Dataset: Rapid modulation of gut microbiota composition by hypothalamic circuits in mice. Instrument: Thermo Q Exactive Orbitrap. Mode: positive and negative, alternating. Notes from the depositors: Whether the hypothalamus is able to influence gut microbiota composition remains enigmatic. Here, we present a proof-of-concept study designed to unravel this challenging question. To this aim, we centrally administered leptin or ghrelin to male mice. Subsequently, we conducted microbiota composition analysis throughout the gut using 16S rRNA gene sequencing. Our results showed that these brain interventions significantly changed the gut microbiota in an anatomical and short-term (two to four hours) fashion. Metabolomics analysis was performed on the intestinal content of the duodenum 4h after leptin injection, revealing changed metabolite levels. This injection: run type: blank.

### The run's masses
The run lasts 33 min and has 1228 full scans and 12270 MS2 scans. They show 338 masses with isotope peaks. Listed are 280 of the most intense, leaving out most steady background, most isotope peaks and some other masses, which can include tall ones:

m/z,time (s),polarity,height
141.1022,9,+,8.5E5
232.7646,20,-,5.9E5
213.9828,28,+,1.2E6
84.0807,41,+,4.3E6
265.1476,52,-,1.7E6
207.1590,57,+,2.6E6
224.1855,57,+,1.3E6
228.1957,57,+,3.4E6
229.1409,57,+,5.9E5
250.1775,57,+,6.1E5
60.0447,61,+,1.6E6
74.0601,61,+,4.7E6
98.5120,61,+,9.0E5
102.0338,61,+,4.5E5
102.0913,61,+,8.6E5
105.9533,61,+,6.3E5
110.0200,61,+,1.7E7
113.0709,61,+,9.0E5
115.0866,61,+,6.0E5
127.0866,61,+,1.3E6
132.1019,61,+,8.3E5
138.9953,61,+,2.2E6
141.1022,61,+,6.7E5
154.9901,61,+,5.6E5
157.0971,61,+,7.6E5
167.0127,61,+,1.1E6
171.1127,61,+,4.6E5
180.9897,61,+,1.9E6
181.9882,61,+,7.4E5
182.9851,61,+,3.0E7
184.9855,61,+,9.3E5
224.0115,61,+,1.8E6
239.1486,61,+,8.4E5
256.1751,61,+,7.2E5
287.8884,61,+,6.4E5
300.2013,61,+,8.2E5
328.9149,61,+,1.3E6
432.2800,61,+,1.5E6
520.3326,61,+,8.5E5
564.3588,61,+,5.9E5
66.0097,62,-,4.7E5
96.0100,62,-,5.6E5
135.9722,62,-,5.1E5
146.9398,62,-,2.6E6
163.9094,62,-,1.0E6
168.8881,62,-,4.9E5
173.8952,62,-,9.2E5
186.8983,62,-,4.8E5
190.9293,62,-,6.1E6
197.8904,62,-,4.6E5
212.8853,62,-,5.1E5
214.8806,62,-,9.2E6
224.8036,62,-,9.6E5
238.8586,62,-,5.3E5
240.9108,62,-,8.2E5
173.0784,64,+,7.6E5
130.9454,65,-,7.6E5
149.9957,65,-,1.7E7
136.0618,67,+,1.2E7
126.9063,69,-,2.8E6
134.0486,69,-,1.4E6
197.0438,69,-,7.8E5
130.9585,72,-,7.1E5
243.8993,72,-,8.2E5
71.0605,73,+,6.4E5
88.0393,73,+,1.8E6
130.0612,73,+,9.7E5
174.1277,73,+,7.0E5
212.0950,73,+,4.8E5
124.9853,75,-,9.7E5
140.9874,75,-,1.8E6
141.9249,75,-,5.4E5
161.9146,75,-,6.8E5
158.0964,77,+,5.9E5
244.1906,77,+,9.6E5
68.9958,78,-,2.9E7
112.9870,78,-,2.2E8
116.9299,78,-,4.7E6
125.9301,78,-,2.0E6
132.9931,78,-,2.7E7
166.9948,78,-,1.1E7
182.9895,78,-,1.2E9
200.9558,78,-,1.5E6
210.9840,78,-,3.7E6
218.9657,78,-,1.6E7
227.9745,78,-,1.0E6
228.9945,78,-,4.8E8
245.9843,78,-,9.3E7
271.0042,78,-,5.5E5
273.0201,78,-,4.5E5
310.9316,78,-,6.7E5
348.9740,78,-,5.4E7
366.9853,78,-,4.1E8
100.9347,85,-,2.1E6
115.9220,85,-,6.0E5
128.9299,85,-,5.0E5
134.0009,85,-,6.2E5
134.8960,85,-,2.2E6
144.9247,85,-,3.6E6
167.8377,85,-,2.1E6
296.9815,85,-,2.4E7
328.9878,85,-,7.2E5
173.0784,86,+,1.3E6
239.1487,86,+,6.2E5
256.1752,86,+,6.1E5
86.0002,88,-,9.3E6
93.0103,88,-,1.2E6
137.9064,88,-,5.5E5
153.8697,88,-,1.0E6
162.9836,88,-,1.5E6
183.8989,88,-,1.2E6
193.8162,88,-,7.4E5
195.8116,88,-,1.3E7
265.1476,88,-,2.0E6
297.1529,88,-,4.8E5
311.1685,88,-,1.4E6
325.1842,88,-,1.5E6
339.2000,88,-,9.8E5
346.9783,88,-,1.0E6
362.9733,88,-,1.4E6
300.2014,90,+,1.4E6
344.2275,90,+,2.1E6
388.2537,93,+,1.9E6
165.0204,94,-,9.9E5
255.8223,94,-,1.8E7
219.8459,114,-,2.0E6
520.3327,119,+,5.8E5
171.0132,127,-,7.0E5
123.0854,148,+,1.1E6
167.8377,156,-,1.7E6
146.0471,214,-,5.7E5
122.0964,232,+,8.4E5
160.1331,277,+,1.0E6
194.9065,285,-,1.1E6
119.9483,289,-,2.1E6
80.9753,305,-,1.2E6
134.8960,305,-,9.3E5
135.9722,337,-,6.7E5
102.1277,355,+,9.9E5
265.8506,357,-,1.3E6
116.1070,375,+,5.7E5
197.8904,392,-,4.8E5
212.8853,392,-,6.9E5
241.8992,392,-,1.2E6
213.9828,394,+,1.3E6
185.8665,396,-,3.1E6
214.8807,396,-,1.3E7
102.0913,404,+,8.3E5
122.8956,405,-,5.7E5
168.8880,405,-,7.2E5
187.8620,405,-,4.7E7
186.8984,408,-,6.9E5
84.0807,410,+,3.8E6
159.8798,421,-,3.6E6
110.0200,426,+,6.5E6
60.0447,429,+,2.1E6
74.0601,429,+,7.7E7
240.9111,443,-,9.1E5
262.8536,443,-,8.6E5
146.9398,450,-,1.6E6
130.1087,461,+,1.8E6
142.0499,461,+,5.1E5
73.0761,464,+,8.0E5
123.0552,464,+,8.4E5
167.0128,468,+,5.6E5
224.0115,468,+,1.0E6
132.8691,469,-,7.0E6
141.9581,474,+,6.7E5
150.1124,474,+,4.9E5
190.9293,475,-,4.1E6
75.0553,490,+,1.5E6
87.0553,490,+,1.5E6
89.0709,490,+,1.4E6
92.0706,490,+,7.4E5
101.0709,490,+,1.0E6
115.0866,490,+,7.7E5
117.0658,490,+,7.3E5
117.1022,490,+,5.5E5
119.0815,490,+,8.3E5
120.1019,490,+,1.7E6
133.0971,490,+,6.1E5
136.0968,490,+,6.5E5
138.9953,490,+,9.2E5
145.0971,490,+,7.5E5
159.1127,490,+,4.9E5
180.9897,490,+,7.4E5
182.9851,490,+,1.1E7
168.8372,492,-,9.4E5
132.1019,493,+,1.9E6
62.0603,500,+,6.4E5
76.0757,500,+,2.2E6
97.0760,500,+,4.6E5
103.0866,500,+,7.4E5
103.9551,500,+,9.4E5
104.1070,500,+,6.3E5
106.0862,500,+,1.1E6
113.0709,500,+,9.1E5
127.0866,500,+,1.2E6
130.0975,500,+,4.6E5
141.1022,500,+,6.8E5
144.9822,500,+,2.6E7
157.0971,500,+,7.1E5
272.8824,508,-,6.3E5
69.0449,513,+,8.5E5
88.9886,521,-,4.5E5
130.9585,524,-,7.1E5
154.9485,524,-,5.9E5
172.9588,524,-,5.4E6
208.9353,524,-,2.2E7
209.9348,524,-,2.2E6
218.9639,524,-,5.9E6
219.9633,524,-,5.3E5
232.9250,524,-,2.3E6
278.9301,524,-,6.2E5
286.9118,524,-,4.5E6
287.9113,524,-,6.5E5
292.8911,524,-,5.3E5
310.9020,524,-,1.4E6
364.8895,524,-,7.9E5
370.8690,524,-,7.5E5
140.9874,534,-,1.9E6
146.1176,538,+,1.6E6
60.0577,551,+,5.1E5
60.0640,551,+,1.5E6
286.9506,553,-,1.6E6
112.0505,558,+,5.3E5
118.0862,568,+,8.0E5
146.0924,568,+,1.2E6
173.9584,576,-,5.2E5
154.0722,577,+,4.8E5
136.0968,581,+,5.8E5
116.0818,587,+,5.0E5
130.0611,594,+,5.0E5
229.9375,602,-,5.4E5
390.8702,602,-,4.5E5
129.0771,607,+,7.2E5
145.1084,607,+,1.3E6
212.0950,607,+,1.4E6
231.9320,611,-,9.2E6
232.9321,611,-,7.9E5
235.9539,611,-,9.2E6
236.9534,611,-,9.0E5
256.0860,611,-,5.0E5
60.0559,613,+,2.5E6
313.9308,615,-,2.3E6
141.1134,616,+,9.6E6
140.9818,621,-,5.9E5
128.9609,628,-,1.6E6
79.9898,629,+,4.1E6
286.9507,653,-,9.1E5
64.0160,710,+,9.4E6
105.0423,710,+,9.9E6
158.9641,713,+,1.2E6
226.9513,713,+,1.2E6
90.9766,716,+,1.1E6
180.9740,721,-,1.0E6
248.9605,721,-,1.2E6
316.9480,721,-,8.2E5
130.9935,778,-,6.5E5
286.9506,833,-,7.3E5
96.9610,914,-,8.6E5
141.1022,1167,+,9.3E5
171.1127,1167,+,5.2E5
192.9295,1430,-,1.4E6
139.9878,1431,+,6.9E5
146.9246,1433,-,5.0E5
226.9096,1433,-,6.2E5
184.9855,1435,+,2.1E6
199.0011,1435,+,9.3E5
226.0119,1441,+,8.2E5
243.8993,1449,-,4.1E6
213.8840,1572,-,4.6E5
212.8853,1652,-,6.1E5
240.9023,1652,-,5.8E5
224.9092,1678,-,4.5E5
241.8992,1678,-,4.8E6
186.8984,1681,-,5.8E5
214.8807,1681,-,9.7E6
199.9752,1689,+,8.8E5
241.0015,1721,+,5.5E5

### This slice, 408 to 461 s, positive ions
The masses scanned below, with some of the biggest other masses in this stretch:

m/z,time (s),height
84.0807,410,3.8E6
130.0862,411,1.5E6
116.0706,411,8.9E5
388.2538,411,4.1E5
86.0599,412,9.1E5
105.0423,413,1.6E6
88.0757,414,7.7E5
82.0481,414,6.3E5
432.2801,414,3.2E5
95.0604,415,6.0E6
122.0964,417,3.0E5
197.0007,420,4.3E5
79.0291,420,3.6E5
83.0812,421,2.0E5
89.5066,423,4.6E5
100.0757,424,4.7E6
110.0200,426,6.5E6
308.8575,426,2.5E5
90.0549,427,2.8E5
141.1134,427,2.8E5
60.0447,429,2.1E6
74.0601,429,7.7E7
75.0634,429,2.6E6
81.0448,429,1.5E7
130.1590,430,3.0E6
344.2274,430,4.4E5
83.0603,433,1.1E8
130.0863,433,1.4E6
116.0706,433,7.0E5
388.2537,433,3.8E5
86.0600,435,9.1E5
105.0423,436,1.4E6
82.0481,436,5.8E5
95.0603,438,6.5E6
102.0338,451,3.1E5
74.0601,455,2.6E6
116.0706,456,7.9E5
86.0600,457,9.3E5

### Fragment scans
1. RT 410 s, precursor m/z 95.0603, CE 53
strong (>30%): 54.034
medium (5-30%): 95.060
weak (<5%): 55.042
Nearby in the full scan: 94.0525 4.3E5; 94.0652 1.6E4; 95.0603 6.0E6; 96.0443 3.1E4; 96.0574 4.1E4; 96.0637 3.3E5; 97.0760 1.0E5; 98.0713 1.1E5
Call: The ion is C5H7N2+. (p = 1.00).
Fragment ions:
  54.034 C3H4N+ (C2H3N lost)
  95.060 precursor

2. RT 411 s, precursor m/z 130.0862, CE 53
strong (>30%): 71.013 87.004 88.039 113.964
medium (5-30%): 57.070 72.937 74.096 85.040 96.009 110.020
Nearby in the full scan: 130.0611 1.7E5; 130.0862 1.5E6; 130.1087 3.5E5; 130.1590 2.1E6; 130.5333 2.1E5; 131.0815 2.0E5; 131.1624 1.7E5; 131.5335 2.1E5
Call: The ion is C6H12NO2+. A better scan would help confirm this. The spectrum may be mixed.

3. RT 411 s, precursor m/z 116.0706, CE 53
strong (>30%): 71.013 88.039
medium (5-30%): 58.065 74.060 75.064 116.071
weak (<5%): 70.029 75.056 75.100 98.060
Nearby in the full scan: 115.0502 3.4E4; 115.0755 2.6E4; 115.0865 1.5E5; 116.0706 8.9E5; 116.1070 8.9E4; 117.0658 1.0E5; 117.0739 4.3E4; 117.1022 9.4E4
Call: The ion is C5H10NO2+. (p = 1.00).
Fragment ions:
  58.065 C3H8N+ (C2H2O2 lost)
  70.029 C3H4NO+ (C2H6O lost)
  71.013 C3H3O2+ (C2H7N lost)
  74.060 C3H8NO+ (C2H2O lost)
  88.039 C3H6NO2+ (C2H4 lost)
  98.060 C5H8NO+ (H2O lost)
  116.071 precursor

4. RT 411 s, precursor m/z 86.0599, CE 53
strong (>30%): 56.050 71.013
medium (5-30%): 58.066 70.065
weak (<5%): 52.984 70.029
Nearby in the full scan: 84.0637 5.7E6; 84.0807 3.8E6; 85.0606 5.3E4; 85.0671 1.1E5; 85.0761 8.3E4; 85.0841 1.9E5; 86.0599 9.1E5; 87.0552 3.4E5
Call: Tentative composition C4H8NO+. Much of the strong signal is not assigned to this ion.

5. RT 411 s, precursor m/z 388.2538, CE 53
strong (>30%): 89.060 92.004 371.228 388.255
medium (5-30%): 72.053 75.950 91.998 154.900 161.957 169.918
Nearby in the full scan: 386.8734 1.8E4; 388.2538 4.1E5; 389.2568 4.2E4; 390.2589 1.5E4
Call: Likely Octaethylene glycol, OCCOCCOCCOCCOCCOCCOCCOCCO or a close isomer (C16H34O9, [M+NH4]+). (p = 0.81).
Ranked candidates for C16H34O9 [M+NH4]+:
  Octaethylene glycol, OCCOCCOCCOCCOCCOCCOCCOCCO (35%)
  other (65%)
Fragment ions:
  89.060 C4H9O2+
  371.228 C16H35O9+ (NH3 lost)
  388.255 precursor

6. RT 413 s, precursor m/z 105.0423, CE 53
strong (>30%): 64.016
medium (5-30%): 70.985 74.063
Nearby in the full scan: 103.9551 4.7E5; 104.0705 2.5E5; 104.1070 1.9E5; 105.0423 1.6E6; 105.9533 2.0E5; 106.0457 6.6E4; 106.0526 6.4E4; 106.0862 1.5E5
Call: Tentative composition C4H6N2Na+. (p = 0.54).
Fragment ions:
  64.016 C2H3NNa+ (C2H3N lost)

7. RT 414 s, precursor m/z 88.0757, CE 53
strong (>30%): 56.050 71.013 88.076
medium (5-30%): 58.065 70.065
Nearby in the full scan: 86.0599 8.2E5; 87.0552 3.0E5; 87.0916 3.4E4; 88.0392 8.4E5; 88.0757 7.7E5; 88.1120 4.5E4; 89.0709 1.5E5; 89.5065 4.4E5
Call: Ion C4H10NO+, likely [M+H]+ of C4H9NO; structure open. The spectrum may be mixed.

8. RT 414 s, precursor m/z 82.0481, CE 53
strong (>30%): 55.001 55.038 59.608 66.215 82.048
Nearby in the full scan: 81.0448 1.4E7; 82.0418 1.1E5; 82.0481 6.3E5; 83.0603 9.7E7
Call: The ion is C4H5N2+. What was isolated is the M+1 isotope of that ion.

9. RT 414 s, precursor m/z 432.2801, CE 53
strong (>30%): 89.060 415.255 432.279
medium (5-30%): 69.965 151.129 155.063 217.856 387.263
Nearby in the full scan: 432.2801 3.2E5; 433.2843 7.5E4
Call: Mass differences fit NH3 to 415.255.

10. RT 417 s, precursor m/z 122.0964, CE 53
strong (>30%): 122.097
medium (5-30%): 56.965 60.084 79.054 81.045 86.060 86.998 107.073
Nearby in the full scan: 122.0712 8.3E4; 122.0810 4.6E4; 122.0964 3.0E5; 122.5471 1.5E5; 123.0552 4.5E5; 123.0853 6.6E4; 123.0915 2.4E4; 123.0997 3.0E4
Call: Ion C8H12N+, likely [M+H]+ of C8H11N; structure open.

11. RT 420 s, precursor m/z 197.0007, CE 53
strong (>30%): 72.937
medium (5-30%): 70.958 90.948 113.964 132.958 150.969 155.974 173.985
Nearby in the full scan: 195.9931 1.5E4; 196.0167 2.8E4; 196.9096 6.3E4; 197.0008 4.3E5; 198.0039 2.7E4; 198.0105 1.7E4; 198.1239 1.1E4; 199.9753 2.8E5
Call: Likely inorganic or metal-containing ion. (p = 0.80)

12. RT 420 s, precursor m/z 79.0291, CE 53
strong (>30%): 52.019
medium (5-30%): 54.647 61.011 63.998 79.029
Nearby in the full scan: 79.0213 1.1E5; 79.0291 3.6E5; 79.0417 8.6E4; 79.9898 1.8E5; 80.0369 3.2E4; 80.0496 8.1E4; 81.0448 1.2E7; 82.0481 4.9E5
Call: Ion C4H3N2+, likely [M+H]+ of C4H2N2; structure open. (p = 0.97).
Ranked candidates for C4H2N2 [M+H]+:
  fumaronitrile, N#CC=CC#N (23%)
  other (77%)
Fragment ions:
  52.019 C3H2N+ (HCN lost)
  79.029 precursor

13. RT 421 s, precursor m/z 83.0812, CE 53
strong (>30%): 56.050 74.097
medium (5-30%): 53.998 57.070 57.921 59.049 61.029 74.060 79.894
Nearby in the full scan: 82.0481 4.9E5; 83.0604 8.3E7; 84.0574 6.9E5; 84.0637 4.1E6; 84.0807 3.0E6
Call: No confident match or formula. The spectrum may be mixed.

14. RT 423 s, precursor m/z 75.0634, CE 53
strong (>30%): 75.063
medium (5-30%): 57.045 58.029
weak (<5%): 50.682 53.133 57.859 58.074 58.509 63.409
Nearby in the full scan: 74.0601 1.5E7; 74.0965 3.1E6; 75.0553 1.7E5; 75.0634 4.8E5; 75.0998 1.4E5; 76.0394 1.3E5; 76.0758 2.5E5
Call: The ion is C3H8NO+. What was isolated is the M+1 isotope of that ion.

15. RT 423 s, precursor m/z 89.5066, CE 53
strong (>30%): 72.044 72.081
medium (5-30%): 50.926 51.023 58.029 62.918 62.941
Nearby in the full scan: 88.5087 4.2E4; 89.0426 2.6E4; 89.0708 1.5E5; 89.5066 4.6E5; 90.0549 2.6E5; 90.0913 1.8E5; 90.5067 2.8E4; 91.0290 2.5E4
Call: Not annotated.

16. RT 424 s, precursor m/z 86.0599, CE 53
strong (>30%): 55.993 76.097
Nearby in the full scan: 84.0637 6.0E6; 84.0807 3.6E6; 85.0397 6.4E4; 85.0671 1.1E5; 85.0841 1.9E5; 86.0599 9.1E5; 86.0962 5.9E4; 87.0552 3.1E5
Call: The ion is C4H8NO+. A better scan would help confirm this. Much of the strong signal is not assigned to this ion.

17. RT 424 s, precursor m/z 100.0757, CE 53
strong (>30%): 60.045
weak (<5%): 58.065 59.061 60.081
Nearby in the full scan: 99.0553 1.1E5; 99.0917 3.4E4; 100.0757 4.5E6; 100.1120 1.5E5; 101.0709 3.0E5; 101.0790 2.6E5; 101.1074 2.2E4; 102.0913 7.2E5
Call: The ion is C5H10NO+. (p = 1.00).
Fragment ions:
  60.045 C2H6NO+ (C3H4 lost)

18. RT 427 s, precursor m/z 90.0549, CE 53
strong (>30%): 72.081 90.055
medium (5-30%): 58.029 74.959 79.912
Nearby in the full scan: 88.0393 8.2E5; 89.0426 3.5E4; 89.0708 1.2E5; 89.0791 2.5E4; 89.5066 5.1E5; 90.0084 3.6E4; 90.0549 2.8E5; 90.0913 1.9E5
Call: The ion is C3H8NO2+. A better scan would help confirm this.

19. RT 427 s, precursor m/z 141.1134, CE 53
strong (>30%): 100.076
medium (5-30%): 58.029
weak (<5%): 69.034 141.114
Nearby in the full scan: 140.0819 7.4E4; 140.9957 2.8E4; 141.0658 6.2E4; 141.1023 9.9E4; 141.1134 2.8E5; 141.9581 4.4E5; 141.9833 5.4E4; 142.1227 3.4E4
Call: Tentative composition C6H13N4+.

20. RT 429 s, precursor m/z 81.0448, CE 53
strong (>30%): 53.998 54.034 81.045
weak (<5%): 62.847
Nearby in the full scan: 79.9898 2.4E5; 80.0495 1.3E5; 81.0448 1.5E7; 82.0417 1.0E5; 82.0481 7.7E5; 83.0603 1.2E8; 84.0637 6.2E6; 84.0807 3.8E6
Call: Ion C4H5N2+, likely [M+H]+ of C4H4N2; structure open. (p = 0.88).
Ranked candidates for C4H4N2 [M+H]+:
  Pyrimidine, c1cncnc1 (29%)
  Pyridazine, c1ccnnc1 (7%)
  Pyrazine, c1cnccn1 (7%)
  other (57%)
Fragment ions:
  54.034 C3H4N+ (HCN lost)
  81.045 precursor

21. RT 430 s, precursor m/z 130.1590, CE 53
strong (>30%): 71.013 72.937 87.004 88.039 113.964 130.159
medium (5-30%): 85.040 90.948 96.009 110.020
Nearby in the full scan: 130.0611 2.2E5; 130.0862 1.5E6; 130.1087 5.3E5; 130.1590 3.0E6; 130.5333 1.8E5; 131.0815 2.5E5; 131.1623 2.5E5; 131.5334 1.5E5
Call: The ion is C8H20N+. Much of the strong signal is not assigned to this ion.

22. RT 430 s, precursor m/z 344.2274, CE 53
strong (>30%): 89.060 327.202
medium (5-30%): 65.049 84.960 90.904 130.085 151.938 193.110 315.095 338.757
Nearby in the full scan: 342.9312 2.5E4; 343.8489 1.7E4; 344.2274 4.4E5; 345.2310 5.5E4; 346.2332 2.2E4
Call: Tentatively heptaethylene glycol, OCCOCCOCCOCCOCCOCCOCCO (C14H30O8, [M+NH4]+). (p = 0.56).
Ranked candidates for C14H30O8 [M+NH4]+:
  heptaethylene glycol, OCCOCCOCCOCCOCCOCCOCCO (56%)
  other (44%)
Fragment ions:
  89.060 C4H9O2+
  327.202 C14H31O8+ (NH3 lost)

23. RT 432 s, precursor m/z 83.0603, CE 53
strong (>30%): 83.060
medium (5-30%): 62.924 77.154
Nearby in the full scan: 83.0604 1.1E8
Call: Tentative composition C4H7N2+. A better scan would help confirm this.

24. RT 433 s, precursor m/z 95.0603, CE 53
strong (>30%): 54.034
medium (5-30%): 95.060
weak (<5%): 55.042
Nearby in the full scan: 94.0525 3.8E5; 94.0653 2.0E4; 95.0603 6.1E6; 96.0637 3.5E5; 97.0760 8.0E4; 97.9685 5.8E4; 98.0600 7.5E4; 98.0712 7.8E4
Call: The ion is C5H7N2+. (p = 1.00).
Fragment ions:
  54.034 C3H4N+ (C2H3N lost)
  95.060 precursor

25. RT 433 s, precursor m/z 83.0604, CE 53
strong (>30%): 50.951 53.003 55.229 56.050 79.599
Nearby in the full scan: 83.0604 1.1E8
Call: Ion C4H7N2+, likely [M+H]+ of C4H6N2; structure open. Much of the strong signal is not assigned to this ion.

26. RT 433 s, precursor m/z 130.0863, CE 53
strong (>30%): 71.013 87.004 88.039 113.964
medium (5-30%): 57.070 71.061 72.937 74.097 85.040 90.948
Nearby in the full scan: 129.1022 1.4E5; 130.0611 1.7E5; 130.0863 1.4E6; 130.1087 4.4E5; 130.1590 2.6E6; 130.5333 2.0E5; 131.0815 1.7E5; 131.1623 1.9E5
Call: The ion is C6H12NO2+. A better scan would help confirm this. The spectrum may be mixed.

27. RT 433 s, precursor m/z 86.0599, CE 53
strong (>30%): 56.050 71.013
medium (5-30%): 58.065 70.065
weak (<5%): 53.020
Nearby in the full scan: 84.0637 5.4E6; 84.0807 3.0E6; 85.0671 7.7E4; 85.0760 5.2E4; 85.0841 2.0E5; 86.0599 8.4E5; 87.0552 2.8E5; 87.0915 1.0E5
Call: Tentative composition C4H8NO+. Much of the strong signal is not assigned to this ion.

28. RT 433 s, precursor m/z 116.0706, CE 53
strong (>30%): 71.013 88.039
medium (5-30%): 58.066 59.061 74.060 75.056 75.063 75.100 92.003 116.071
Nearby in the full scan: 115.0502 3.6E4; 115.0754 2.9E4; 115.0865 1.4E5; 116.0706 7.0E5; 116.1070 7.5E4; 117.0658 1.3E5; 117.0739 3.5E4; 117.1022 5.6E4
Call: Ion C5H10NO2+, likely [M+H]+ of C5H9NO2; structure open. (p = 0.88).
Ranked candidates for C5H9NO2 [M+H]+:
  3-ethoxyprop-2-enamide, CCOC=CC(N)=O (10%)
  other (90%)
Fragment ions:
  58.066 C3H8N+ (C2H2O2 lost)
  71.013 C3H3O2+ (C2H7N lost)
  74.060 C3H8NO+ (C2H2O lost)
  88.039 C3H6NO2+ (C2H4 lost)
  116.071 precursor

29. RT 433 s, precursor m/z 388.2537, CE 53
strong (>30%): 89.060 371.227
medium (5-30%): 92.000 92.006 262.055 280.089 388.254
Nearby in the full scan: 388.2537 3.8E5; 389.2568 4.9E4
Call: Likely Octaethylene glycol, OCCOCCOCCOCCOCCOCCOCCOCCO or a close isomer (C16H34O9, [M+NH4]+). (p = 0.83).
Ranked candidates for C16H34O9 [M+NH4]+:
  Octaethylene glycol, OCCOCCOCCOCCOCCOCCOCCOCCO (37%)
  other (63%)
Fragment ions:
  89.060 C4H9O2+
  371.227 C16H35O9+ (NH3 lost)
  388.254 precursor

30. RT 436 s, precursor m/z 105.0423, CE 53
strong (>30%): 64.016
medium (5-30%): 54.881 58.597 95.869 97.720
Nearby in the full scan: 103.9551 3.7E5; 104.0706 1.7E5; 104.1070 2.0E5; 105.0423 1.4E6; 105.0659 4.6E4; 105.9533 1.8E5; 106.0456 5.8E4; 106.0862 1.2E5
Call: Tentative composition C4H6N2Na+. This ion alone may not settle the call. (p = 0.88).
Fragment ions:
  64.016 C2H3NNa+ (C2H3N lost)

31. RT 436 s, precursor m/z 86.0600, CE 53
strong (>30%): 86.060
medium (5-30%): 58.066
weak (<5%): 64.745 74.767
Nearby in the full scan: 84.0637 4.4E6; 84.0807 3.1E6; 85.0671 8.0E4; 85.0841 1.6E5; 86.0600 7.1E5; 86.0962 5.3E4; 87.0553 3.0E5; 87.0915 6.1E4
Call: The ion is C4H8NO+. This ion alone may not settle the call. (p = 0.98).
Fragment ions:
  58.066 C3H8N+ (CO lost)
  86.060 precursor

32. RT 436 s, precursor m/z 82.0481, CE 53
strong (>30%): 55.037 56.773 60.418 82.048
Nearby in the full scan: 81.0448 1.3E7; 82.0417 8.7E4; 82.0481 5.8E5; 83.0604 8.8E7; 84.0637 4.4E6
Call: The ion is C4H5N2+. What was isolated is the M+1 isotope of that ion.

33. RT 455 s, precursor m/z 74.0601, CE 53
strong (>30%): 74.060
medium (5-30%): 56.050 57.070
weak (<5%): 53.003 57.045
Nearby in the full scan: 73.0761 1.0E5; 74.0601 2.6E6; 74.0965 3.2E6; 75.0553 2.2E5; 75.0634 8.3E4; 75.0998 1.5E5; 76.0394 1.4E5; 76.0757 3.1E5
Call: Ion C3H8NO+, likely [M+H]+ of C3H7NO; structure open. The spectrum may be mixed.

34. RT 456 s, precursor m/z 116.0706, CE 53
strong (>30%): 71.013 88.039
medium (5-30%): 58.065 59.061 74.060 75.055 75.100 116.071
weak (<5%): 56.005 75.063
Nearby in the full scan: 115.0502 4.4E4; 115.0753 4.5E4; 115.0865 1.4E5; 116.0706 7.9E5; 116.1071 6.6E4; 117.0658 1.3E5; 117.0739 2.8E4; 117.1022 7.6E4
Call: Ion C5H10NO2+, likely [M+H]+ of C5H9NO2; structure open. (p = 0.90).
Ranked candidates for C5H9NO2 [M+H]+:
  3-ethoxyprop-2-enamide, CCOC=CC(N)=O (10%)
  other (90%)
Fragment ions:
  58.065 C3H8N+ (C2H2O2 lost)
  71.013 C3H3O2+ (C2H7N lost)
  74.060 C3H8NO+ (C2H2O lost)
  88.039 C3H6NO2+ (C2H4 lost)
  116.071 precursor

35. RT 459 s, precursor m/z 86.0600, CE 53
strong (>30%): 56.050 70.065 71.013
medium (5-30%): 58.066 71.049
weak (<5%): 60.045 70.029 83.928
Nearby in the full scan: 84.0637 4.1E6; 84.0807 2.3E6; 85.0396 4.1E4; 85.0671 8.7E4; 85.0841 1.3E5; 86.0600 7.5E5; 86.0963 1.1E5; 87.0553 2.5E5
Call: Tentative composition C4H8NO+. Much of the strong signal is not assigned to this ion.

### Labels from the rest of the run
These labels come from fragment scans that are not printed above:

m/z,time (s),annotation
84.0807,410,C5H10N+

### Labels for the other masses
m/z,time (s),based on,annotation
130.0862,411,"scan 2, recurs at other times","probably C6H12NO2+ (the spectrum may be mixed) (perhaps background, or a peak's tail)"
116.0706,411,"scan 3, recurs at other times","C5H10NO2+ (perhaps background, or a peak's tail)"
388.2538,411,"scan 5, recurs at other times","likely Octaethylene glycol or an isomer, C16H34O9 [M+NH4]+, usually a lab contaminant (perhaps background, or a peak's tail)"
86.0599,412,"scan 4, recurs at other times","tentatively C4H8NO+ (the spectrum may be mixed) (perhaps background, or a peak's tail)"
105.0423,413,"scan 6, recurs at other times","tentatively C4H6N2Na+ (perhaps background, or a peak's tail)"
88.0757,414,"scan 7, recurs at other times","probably C4H9NO [M+H]+ (the spectrum may be mixed) (perhaps background, or a peak's tail)"
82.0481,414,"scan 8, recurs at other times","perhaps an isotope peak of C4H5N2+ (perhaps background, or a peak's tail)"
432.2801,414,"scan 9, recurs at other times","unassigned (perhaps background, or a peak's tail)"
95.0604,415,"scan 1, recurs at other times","C5H7N2+ (perhaps background, or a peak's tail)"
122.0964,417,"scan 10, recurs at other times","probably C8H11N [M+H]+ (perhaps background, or a peak's tail)"
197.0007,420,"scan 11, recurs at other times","probably an inorganic or metal-containing ion (perhaps background, or a peak's tail)"
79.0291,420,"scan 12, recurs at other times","probably C4H2N2 [M+H]+ (perhaps background, or a peak's tail)"
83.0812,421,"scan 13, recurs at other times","unassigned (perhaps background, or a peak's tail)"
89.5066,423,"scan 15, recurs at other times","unassigned (perhaps background, or a peak's tail)"
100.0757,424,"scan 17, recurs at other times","C5H10NO+ (perhaps background, or a peak's tail)"
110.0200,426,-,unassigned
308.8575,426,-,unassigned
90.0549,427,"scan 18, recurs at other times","probably C3H8NO2+ (perhaps background, or a peak's tail)"
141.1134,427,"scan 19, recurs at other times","tentatively C6H13N4+ (perhaps background, or a peak's tail)"
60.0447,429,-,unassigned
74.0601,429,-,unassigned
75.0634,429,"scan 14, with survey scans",probably an isotope peak of 74.0601
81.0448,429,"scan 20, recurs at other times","probably C4H4N2 [M+H]+ (perhaps background, or a peak's tail)"
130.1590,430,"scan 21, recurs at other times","probably C8H20N+ (the spectrum may be mixed) (perhaps background, or a peak's tail)"
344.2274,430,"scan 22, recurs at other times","tentatively heptaethylene glycol, C14H30O8 [M+NH4]+, usually a lab contaminant (perhaps background, or a peak's tail)"
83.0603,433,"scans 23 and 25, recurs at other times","probably C4H6N2 [M+H]+ (the spectrum may be mixed) (perhaps background, or a peak's tail)"
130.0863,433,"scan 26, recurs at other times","probably C6H12NO2+ (the spectrum may be mixed) (perhaps background, or a peak's tail)"
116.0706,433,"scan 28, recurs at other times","probably C5H9NO2 [M+H]+ (perhaps background, or a peak's tail)"
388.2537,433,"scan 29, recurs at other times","likely Octaethylene glycol or an isomer, C16H34O9 [M+NH4]+, usually a lab contaminant (perhaps background, or a peak's tail)"
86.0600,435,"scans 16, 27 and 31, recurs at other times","probably C4H8NO+ (the spectrum may be mixed) (perhaps background, or a peak's tail)"
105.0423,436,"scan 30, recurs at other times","tentatively C4H6N2Na+ (perhaps background, or a peak's tail)"
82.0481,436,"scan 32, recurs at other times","perhaps an isotope peak of C4H5N2+ (perhaps background, or a peak's tail)"
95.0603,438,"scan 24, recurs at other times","C5H7N2+ (perhaps background, or a peak's tail)"
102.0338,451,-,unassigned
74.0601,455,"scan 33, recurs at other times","probably C3H7NO [M+H]+ (the spectrum may be mixed) (perhaps background, or a peak's tail)"
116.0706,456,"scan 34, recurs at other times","probably C5H9NO2 [M+H]+ (perhaps background, or a peak's tail)"
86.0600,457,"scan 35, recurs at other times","tentatively C4H8NO+ (the spectrum may be mixed) (perhaps background, or a peak's tail)"